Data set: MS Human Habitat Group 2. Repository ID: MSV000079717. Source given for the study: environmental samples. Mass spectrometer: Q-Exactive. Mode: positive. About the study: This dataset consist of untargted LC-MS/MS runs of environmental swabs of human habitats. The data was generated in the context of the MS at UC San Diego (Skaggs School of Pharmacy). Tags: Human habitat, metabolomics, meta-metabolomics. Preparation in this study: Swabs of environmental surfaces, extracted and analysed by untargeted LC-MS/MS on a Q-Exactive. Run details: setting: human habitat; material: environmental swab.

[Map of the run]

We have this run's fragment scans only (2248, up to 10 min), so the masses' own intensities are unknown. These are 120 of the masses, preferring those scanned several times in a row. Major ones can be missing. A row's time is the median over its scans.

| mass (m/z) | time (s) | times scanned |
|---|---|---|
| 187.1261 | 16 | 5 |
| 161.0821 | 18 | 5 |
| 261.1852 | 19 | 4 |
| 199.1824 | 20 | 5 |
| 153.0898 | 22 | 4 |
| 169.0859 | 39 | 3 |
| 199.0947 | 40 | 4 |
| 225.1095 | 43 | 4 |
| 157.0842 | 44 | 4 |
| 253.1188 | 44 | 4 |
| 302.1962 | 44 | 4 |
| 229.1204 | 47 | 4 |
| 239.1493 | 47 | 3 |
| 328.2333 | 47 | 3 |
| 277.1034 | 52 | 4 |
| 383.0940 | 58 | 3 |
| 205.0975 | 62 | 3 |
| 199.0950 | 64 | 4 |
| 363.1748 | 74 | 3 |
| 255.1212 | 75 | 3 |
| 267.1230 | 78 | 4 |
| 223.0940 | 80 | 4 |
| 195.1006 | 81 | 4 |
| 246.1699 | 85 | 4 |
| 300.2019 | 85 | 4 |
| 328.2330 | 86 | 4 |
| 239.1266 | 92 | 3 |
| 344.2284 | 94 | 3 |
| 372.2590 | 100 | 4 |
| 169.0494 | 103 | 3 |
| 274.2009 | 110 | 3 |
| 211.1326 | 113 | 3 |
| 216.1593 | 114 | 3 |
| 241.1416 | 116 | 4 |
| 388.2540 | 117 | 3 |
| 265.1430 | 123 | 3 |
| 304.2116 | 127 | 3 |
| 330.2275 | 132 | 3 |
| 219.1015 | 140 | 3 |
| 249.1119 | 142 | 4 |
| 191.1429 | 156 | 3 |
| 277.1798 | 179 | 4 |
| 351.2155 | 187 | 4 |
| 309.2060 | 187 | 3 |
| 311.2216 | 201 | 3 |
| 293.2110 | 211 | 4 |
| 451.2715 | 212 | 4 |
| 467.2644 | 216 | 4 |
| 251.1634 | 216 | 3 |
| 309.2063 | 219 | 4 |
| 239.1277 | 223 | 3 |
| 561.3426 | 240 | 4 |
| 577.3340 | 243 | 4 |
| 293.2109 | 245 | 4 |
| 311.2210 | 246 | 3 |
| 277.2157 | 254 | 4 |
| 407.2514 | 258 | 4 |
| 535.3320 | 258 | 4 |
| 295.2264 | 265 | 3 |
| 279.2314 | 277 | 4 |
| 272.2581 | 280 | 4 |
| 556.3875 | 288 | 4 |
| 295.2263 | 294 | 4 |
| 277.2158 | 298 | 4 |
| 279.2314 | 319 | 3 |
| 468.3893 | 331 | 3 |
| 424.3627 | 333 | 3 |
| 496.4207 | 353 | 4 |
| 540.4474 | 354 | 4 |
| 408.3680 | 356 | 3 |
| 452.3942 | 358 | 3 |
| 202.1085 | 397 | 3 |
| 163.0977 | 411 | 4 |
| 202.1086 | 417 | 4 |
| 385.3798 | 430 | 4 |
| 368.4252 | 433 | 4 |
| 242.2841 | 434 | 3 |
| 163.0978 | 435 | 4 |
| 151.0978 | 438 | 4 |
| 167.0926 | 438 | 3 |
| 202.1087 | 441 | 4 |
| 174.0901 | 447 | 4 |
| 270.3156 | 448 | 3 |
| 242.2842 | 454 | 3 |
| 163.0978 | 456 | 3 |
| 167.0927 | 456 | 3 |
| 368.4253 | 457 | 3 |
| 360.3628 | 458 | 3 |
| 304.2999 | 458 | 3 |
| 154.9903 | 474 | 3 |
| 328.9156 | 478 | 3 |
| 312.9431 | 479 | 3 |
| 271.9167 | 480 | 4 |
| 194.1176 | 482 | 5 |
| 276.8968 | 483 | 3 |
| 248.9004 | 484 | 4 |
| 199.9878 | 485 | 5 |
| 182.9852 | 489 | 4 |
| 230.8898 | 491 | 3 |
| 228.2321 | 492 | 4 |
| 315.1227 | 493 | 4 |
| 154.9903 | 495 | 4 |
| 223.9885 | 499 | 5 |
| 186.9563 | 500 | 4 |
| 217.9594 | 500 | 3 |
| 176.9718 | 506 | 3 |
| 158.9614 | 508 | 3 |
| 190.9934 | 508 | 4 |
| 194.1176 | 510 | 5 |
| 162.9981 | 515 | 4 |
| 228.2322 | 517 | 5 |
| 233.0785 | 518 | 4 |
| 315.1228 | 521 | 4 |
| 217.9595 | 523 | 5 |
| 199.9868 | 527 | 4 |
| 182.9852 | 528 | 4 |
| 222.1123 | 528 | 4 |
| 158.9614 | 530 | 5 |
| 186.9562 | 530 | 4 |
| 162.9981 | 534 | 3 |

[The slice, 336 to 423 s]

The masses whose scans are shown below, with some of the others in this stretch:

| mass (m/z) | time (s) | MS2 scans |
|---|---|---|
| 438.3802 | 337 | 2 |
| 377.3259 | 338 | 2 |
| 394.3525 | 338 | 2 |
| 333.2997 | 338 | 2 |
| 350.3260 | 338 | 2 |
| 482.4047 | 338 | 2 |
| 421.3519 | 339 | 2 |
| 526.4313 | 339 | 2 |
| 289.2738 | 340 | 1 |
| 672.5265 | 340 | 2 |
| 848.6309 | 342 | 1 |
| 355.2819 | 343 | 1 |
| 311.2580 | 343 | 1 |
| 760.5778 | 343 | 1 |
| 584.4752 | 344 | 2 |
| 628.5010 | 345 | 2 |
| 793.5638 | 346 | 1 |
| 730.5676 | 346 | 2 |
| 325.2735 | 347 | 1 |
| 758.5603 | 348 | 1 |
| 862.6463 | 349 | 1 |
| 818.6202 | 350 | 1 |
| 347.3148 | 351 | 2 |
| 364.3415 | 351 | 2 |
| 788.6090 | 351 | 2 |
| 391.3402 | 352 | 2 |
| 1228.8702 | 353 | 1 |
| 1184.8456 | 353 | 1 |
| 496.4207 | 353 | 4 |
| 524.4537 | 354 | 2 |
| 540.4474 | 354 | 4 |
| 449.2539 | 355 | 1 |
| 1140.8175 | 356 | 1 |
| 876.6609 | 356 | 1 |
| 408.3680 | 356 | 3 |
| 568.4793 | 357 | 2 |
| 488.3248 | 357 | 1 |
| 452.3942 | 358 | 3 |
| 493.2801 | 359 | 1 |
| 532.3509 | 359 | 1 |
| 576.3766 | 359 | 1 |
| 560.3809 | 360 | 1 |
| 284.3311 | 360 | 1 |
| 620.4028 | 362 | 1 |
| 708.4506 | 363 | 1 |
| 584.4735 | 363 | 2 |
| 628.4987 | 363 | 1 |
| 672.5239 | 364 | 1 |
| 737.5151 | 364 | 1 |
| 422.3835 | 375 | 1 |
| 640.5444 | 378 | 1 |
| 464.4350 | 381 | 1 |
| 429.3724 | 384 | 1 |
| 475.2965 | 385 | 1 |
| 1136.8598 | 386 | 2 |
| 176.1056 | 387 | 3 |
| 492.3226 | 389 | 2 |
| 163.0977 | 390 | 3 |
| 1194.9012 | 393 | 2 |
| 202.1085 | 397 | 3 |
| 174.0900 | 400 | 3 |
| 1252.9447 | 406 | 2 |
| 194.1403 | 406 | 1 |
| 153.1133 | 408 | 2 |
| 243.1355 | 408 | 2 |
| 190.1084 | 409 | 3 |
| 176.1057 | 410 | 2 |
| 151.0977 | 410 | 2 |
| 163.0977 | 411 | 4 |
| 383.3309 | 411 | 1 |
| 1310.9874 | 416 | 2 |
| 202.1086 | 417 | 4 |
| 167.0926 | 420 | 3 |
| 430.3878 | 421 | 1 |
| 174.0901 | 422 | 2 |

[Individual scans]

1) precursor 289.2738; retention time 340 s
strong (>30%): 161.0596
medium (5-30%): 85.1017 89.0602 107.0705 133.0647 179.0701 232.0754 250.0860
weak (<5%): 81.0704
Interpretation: Composition C17H37O3+; not identified further. This scan alone may not settle the call. Some main peaks are unassigned, so the spectrum may be mixed.

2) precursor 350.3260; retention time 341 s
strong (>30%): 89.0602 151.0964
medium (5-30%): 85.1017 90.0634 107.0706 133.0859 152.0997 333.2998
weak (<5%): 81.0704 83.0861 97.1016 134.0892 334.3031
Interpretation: [M+NH4]+ of C19H40O4; a weak lead is 2-[2-(2-tridecoxyethoxy)ethoxy]ethanol, CCCCCCCCCCCCCOCCOCCOCCO or something close to it. Confidence 0.56. Class: Organooxygen compounds.

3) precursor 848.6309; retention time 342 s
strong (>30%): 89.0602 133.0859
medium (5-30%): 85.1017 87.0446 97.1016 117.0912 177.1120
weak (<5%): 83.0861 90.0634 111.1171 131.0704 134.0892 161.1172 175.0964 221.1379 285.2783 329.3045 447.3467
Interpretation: Ion C42H90NO15+, likely [M+NH4]+ of C42H86O15; structure open. Confidence 0.78. Class: Organooxygen compounds.
Structure candidates for C42H86O15 [M+NH4]+, most likely first: CCCCCCCCCCCCCCOCCOCCOCCOCCOCCOCCOCCOCCOCCOCCOCCOCCOCCOCCO: 47%; other: 53%

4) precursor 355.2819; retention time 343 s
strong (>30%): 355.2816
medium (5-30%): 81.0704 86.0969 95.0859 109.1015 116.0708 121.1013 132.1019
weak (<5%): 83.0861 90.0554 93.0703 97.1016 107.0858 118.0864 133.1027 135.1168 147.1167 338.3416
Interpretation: Comes out with scan 2, and together they fit one molecule, C19H40O4, as [M+NH4]+ there and [M+Na]+ here. Without that clue: Fragments with one fitting formula: 116.0708 C5H10NO2+, 109.1015 C8H13+, 95.0859 C7H11+, 86.0969 C5H12N+, 81.0704 C6H9+.

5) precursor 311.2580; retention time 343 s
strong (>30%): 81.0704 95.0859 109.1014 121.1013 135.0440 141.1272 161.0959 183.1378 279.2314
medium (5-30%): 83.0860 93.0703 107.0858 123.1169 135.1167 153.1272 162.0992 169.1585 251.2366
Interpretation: Likely the lipid FA 18:2;O methyl ester (C19H34O3, [M+H]+). Confidence 0.77.

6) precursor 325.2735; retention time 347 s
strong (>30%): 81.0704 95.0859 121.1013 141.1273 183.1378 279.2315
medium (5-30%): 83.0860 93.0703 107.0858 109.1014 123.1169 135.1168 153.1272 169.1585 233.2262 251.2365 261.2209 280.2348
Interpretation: Ion C20H37O3+, likely [M+H]+ of C20H36O3; structure open. Confidence 0.86.

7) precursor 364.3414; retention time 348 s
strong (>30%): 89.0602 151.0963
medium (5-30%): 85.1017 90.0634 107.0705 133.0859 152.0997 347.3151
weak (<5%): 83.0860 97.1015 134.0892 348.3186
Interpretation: [M+NH4]+ of C20H42O4; a weak lead is 2-[2-(2-tetradecoxyethoxy)ethoxy]ethanol, CCCCCCCCCCCCCCOCCOCCOCCO or something close to it. Confidence 0.61. Class: Organooxygen compounds.

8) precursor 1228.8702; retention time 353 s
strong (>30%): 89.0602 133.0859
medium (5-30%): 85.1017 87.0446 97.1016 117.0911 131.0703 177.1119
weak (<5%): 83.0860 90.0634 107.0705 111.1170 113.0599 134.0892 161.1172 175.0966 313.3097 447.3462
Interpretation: Ion C60H126NO23+, likely [M+NH4]+ of C60H122O23; structure open. Confidence 0.75.
Structure candidates for C60H122O23 [M+NH4]+, most likely first: CCCCCCCCCCCCCCCCOCCOCCOCCOCCOCCOCCOCCOCCOCCOCCOCCOCCOCCOCCOCCOCCOCCOCCOCCOCCOCCOCCO: 34%; CCCCCCCCCCCCCCC(C)OCCOCCOCCOCCOCCOCCOCCOCCOCCOCCOCCOCCOCCOCCOCCOCCOCCOCCOCCOCCOCCOCCO (in silico): 3%; other: 63%

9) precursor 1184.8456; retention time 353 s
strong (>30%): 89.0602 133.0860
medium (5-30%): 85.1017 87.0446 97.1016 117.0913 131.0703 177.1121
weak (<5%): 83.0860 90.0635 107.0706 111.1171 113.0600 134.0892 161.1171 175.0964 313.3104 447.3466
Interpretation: Ion C58H122NO22+, likely [M+NH4]+ of C58H118O22; structure open. Confidence 0.75.
Structure candidates for C58H118O22 [M+NH4]+, most likely first: CCCCCCCCCCCCCCCCOCCOCCOCCOCCOCCOCCOCCOCCOCCOCCOCCOCCOCCOCCOCCOCCOCCOCCOCCOCCOCCO: 21%; other: 79%

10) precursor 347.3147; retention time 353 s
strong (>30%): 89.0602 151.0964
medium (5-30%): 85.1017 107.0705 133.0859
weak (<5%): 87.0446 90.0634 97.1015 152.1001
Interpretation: Appears at about the same time as scan 7, and together they fit one molecule, C20H42O4, as [M+NH4]+ there and [M+H]+ here. That would make the ion C20H43O4+.

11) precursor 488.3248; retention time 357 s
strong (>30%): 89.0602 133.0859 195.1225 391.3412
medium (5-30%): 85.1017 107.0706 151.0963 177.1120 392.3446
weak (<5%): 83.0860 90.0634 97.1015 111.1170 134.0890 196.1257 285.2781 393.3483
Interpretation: Likely CCCCCCCCCCCCCCOCCOCCOCCOCCOS(=O)(=O)O or a close isomer (C22H46O8S, [M+NH4]+). Confidence 0.74. Class: Organic sulfuric acids and derivatives.

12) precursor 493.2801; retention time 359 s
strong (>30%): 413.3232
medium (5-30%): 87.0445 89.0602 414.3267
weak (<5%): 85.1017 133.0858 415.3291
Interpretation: Appears at about the same time as scan 11, and together they fit one molecule, C22H46O8S, as [M+NH4]+ there and [M+Na]+ here. Likely CCCCCCCCCCCCCCOCCOCCOCCOCCOS(=O)(=O)O or a close isomer (C22H46O8S, [M+Na]+). Confidence 0.74. Class: Organic sulfuric acids and derivatives.

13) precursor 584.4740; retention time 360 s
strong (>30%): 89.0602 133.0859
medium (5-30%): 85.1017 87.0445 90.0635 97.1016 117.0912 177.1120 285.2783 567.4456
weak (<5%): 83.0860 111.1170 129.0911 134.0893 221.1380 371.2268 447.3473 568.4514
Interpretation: Composition C30H66NO9+; not identified further. Confidence 1.00. Class: Organooxygen compounds.

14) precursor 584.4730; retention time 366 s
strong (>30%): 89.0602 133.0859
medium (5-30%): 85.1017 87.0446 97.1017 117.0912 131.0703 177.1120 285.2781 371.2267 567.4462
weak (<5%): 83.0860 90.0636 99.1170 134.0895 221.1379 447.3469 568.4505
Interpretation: Composition C30H66NO9+; not identified further. Confidence 1.00. Class: Organooxygen compounds.

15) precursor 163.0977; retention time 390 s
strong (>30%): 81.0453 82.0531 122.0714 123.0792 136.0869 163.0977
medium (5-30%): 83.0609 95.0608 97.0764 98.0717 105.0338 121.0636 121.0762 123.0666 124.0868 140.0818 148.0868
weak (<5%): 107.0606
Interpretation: Composition C8H11N4+; not identified further. Confidence 1.00.

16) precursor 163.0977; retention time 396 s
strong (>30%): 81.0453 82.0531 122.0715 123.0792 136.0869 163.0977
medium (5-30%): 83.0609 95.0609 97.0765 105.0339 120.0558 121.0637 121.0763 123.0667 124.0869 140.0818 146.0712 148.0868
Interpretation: Composition C8H11N4+; not identified further. Confidence 1.00.

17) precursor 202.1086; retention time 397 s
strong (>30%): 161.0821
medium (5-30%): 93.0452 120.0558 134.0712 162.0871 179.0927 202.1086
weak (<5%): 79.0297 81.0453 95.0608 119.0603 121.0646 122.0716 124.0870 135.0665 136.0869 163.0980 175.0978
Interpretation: Composition C10H12N5+; not identified further. Confidence 0.99.

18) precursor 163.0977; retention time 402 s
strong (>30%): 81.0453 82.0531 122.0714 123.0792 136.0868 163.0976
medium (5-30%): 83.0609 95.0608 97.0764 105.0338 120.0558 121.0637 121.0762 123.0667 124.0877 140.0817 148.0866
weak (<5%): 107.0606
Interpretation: Composition C8H11N4+; not identified further. Confidence 1.00.

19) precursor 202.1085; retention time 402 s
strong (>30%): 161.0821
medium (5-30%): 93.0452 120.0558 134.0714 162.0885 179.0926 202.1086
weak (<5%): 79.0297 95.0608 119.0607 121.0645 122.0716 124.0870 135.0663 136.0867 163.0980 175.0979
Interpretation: Composition C10H12N5+; not identified further. Confidence 0.99.

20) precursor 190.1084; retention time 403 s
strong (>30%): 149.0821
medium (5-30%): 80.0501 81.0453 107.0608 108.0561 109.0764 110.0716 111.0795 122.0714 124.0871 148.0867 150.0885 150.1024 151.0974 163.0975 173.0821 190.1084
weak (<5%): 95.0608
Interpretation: Composition C9H12N5+; not identified further. Confidence 0.97.

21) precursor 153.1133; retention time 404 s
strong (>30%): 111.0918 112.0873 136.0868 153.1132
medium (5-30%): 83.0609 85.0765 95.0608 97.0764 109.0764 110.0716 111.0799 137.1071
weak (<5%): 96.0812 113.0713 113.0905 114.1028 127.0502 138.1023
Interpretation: Composition C7H13N4+; not identified further. Confidence 1.00.

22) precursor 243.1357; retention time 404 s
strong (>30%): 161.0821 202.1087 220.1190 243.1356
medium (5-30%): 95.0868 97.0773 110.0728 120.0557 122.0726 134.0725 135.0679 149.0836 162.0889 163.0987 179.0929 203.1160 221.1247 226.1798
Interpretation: Composition C12H15N6+; not identified further. Another ion of the same compound would help confirm this. Confidence 0.97.

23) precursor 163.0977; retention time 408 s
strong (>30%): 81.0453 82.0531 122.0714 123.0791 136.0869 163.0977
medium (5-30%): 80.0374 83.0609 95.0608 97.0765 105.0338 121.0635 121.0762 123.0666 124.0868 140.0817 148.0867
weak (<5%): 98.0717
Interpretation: Composition C8H11N4+; not identified further. Confidence 1.00.

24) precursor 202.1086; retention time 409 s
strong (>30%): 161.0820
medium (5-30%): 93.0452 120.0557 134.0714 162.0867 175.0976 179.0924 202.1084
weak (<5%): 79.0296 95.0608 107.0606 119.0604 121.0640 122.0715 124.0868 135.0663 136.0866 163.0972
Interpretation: Composition C10H12N5+; not identified further. Confidence 0.99.

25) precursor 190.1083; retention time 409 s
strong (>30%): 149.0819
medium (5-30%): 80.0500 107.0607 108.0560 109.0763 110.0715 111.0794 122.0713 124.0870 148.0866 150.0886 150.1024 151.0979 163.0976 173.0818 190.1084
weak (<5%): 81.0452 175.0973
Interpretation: Composition C9H12N5+; not identified further. Confidence 0.97.

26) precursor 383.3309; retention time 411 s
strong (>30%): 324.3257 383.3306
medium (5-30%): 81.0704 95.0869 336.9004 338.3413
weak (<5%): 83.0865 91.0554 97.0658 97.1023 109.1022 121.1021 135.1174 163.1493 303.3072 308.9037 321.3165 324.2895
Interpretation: Best ion formula, uncertain: C27H43O+. This spectrum alone may not be enough to confirm it. Some main peaks are unassigned, so the spectrum may be mixed.

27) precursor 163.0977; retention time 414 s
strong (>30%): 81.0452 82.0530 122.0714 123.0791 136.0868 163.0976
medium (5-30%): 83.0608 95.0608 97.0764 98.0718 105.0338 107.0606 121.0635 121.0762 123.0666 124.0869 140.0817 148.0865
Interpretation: Composition C8H11N4+; not identified further. Confidence 1.00.

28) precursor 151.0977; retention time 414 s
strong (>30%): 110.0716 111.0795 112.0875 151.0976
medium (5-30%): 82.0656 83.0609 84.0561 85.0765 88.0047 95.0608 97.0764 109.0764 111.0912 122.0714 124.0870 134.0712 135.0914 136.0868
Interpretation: Composition C7H11N4+; not identified further. Confidence 0.99.

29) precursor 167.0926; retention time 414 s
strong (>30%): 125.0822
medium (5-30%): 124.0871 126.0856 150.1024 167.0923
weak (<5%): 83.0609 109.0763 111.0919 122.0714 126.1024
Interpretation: Ion C7H11N4O+, likely [M+H]+ of C7H10N4O; structure open. Confidence 0.95. Class: Organonitrogen compounds.
Structure candidates for C7H10N4O [M+H]+, most likely first: CC(=O)Nc1nc(C)nc(C)n1 (in silico): 6%; CC(=O)Nc1nnc(C)c(C)n1 (in silico): 5%; N-[6-(methylamino)pyrimidin-4-yl]acetamide, CNc1cc(NC(C)=O)ncn1: 4%; other: 85%

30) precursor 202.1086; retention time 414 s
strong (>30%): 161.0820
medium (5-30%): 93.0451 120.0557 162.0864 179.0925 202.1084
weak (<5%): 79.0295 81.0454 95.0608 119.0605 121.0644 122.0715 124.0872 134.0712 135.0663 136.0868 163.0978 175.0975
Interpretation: Composition C10H12N5+; not identified further. Confidence 0.99.

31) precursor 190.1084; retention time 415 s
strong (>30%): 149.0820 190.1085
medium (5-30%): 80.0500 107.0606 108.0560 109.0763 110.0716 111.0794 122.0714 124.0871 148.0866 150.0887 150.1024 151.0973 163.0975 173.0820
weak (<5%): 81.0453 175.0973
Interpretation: Composition C9H12N5+; not identified further. Confidence 0.97.

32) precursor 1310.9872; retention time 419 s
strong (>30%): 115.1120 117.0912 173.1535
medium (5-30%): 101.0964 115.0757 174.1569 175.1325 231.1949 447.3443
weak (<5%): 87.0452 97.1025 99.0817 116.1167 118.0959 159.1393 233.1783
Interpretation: Fragments with one fitting formula: 117.0912 C6H13O2+, 115.1120 C7H15O+, 115.0757 C6H11O2+, 101.0964 C6H13O+.

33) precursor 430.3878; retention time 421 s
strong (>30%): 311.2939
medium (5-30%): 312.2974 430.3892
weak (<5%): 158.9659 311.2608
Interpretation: [M]+ of C25H52NO4; a weak lead is bis(2-hydroxyethyl)-methyl-(2-octadecanoyloxyethyl)azanium, CCCCCCCCCCCCCCCCCC(=O)OCC[N+](C)(CCO)CCO or something close to it. Confidence 0.51.
Structure candidates, most likely first: bis(2-hydroxyethyl)-methyl-(2-octadecanoyloxyethyl)azanium, CCCCCCCCCCCCCCCCCC(=O)OCC[N+](C)(CCO)CCO as [M]+: 37%; 2-(2-prop-2-enoxyethoxy)ethyl octadecanoate, C=CCOCCOCCOC(=O)CCCCCCCCCCCCCCCCC as [M+NH4]+: 4%; 2-[2-[2-(methylamino)ethoxy]ethoxy]ethyl octadecanoate, CCCCCCCCCCCCCCCCCC(=O)OCCOCCOCCNC as [M+H]+: 3%; other: 56%

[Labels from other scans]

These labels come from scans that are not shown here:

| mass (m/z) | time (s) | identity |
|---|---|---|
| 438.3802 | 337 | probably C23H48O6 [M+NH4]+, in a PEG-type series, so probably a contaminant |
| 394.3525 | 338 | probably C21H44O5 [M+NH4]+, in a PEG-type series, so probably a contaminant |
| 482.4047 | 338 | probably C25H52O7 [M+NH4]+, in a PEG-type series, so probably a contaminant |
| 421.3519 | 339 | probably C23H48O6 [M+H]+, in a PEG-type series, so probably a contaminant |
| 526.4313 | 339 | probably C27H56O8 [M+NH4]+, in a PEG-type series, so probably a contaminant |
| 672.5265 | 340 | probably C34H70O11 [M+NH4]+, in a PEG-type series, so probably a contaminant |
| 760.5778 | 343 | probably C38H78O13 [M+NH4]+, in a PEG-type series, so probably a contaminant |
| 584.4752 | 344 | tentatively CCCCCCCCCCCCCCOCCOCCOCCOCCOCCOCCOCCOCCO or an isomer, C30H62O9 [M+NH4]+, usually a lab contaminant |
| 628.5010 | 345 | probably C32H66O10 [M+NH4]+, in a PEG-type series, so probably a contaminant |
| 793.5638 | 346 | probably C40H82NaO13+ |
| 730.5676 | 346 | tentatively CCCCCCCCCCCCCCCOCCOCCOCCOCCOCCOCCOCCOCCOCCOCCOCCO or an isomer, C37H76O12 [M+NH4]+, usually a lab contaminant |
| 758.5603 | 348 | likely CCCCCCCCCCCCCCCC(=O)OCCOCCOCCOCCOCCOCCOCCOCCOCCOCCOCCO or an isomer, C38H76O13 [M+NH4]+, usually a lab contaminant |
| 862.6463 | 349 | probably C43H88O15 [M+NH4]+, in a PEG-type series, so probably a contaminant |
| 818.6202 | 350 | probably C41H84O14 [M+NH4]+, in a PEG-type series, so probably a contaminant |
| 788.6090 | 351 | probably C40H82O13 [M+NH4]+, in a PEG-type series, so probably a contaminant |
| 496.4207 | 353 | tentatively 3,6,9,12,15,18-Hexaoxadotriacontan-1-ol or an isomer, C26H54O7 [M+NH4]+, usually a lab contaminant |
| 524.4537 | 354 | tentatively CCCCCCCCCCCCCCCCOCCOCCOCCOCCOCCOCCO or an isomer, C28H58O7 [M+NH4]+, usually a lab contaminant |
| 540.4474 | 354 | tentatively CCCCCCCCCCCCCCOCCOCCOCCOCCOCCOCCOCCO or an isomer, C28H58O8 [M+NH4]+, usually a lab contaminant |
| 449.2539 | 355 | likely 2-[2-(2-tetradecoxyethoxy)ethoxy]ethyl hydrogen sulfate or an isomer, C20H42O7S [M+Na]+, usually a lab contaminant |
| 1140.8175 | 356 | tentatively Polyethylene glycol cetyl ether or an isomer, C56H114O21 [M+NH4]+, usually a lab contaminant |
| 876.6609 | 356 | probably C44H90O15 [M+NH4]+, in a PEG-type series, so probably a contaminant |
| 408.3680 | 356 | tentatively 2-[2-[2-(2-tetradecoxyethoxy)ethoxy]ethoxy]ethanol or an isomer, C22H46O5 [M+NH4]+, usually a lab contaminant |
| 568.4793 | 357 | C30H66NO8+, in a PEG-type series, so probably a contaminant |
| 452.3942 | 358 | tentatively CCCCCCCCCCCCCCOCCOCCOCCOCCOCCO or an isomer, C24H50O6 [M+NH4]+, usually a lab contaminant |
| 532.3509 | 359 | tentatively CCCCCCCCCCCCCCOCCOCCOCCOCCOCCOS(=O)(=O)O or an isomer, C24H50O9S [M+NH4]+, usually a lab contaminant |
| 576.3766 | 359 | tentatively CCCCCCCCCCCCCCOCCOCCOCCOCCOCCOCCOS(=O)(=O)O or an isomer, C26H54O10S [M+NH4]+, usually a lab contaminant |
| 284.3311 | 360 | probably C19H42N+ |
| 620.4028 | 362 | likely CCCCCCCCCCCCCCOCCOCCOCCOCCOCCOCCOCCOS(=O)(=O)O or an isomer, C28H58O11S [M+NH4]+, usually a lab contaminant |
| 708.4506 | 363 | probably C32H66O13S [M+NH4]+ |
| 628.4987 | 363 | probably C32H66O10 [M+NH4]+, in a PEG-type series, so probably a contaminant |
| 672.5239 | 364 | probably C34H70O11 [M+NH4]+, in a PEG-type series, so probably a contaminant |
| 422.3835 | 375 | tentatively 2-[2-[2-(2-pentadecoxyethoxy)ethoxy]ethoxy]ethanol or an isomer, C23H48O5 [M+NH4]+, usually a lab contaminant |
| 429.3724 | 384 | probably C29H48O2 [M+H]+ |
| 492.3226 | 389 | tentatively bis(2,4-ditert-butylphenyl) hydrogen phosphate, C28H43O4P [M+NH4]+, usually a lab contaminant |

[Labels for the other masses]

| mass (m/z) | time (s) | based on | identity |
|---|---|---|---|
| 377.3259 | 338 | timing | probably [M+H]+ of the molecule that gives 394.3525 (C21H44O5), in a PEG-type series, so probably a contaminant |
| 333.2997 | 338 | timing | probably [M+H]+ of the molecule that gives 350.3260 (tentatively 2-[2-(2-tridecoxyethoxy)ethoxy]ethanol or an isomer), usually a lab contaminant |
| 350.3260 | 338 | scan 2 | tentatively 2-[2-(2-tridecoxyethoxy)ethoxy]ethanol or an isomer, C19H40O4 [M+NH4]+, usually a lab contaminant |
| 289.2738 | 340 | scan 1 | probably C17H37O3+ (the spectrum may be mixed), in a PEG-type series, so probably a contaminant |
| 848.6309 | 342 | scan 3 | probably C42H86O15 [M+NH4]+, in a PEG-type series, so probably a contaminant |
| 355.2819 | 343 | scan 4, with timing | probably [M+Na]+ of the molecule that gives 350.3260 (tentatively 2-[2-(2-tridecoxyethoxy)ethoxy]ethanol or an isomer), usually a lab contaminant |
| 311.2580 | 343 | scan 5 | likely FA 18:2;O methyl ester, C19H34O3 [M+H]+ |
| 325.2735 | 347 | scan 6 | probably C20H36O3 [M+H]+ |
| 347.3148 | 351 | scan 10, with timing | probably [M+H]+ of the molecule that gives 364.3415 (tentatively 2-[2-(2-tetradecoxyethoxy)ethoxy]ethanol or an isomer), usually a lab contaminant |
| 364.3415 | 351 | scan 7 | tentatively 2-[2-(2-tetradecoxyethoxy)ethoxy]ethanol or an isomer, C20H42O4 [M+NH4]+, usually a lab contaminant |
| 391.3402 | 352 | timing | probably [M+H]+ of the molecule that gives 408.3680 (C22H46O5), usually a lab contaminant |
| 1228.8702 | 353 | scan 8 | probably C60H122O23 [M+NH4]+, in a PEG-type series, so probably a contaminant |
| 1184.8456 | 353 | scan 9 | probably C58H118O22 [M+NH4]+, in a PEG-type series, so probably a contaminant |
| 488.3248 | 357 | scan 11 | likely CCCCCCCCCCCCCCOCCOCCOCCOCCOS(=O)(=O)O or an isomer, C22H46O8S [M+NH4]+, usually a lab contaminant |
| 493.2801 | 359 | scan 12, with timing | probably [M+Na]+ of the molecule that gives 488.3248 (likely CCCCCCCCCCCCCCOCCOCCOCCOCCOS(=O)(=O)O or an isomer), usually a lab contaminant |
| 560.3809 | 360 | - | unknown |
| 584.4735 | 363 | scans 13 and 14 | C30H66NO9+, in a PEG-type series, so probably a contaminant |
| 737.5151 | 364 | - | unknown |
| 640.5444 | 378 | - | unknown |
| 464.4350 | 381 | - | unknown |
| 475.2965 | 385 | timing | probably [M+H]+ of the molecule that gives 492.3226 (C28H43O4P), usually a lab contaminant |
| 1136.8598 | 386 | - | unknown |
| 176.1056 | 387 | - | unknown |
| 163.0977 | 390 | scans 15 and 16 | C8H11N4+ |
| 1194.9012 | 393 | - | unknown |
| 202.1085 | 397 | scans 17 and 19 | C10H12N5+ |
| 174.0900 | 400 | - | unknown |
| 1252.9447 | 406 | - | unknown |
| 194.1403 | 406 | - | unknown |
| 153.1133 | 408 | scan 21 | C7H13N4+ |
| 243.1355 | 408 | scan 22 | probably C12H15N6+ |
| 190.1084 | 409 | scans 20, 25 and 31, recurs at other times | C9H12N5+ (perhaps background, or a peak's tail) |
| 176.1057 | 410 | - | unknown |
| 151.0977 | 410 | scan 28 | C7H11N4+ |
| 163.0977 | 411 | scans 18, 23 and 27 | C8H11N4+ |
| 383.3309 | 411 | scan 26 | tentatively C27H43O+ (the spectrum may be mixed) |
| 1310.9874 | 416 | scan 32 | unknown |
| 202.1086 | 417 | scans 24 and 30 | C10H12N5+ |
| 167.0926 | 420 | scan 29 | probably C7H10N4O [M+H]+ |
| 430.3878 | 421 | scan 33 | tentatively bis(2-hydroxyethyl)-methyl-(2-octadecanoyloxyethyl)azanium or an isomer, C25H52NO4 [M]+, usually a lab contaminant |
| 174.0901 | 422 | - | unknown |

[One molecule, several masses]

- At 338 s, 2 masses probably come from one molecule, C21H44O5, in a PEG-type series, so probably a contaminant: 394.3525 [M+NH4]+ and 377.3259 [M+H]+.
- At 338 s, 3 masses probably come from one molecule, tentatively 2-[2-(2-tridecoxyethoxy)ethoxy]ethanol or an isomer (C19H40O4), usually a lab contaminant: 350.3260 [M+NH4]+, 333.2997 [M+H]+ and 355.2819 [M+Na]+.
- At 351 s, 2 masses probably come from one molecule, tentatively 2-[2-(2-tetradecoxyethoxy)ethoxy]ethanol or an isomer (C20H42O4), usually a lab contaminant: 364.3415 [M+NH4]+ and 347.3148 [M+H]+.
- At 356 s, 2 masses probably come from one molecule, tentatively 2-[2-[2-(2-tetradecoxyethoxy)ethoxy]ethoxy]ethanol or an isomer (C22H46O5), usually a lab contaminant: 408.3680 [M+NH4]+ and 391.3402 [M+H]+.
- At 357 s, 2 masses probably come from one molecule, likely CCCCCCCCCCCCCCOCCOCCOCCOCCOS(=O)(=O)O or an isomer (C22H46O8S), usually a lab contaminant: 488.3248 [M+NH4]+ and 493.2801 [M+Na]+.
- At 389 s, 2 masses probably come from one molecule, tentatively bis(2,4-ditert-butylphenyl) hydrogen phosphate (C28H43O4P), usually a lab contaminant: 492.3226 [M+NH4]+ and 475.2965 [M+H]+.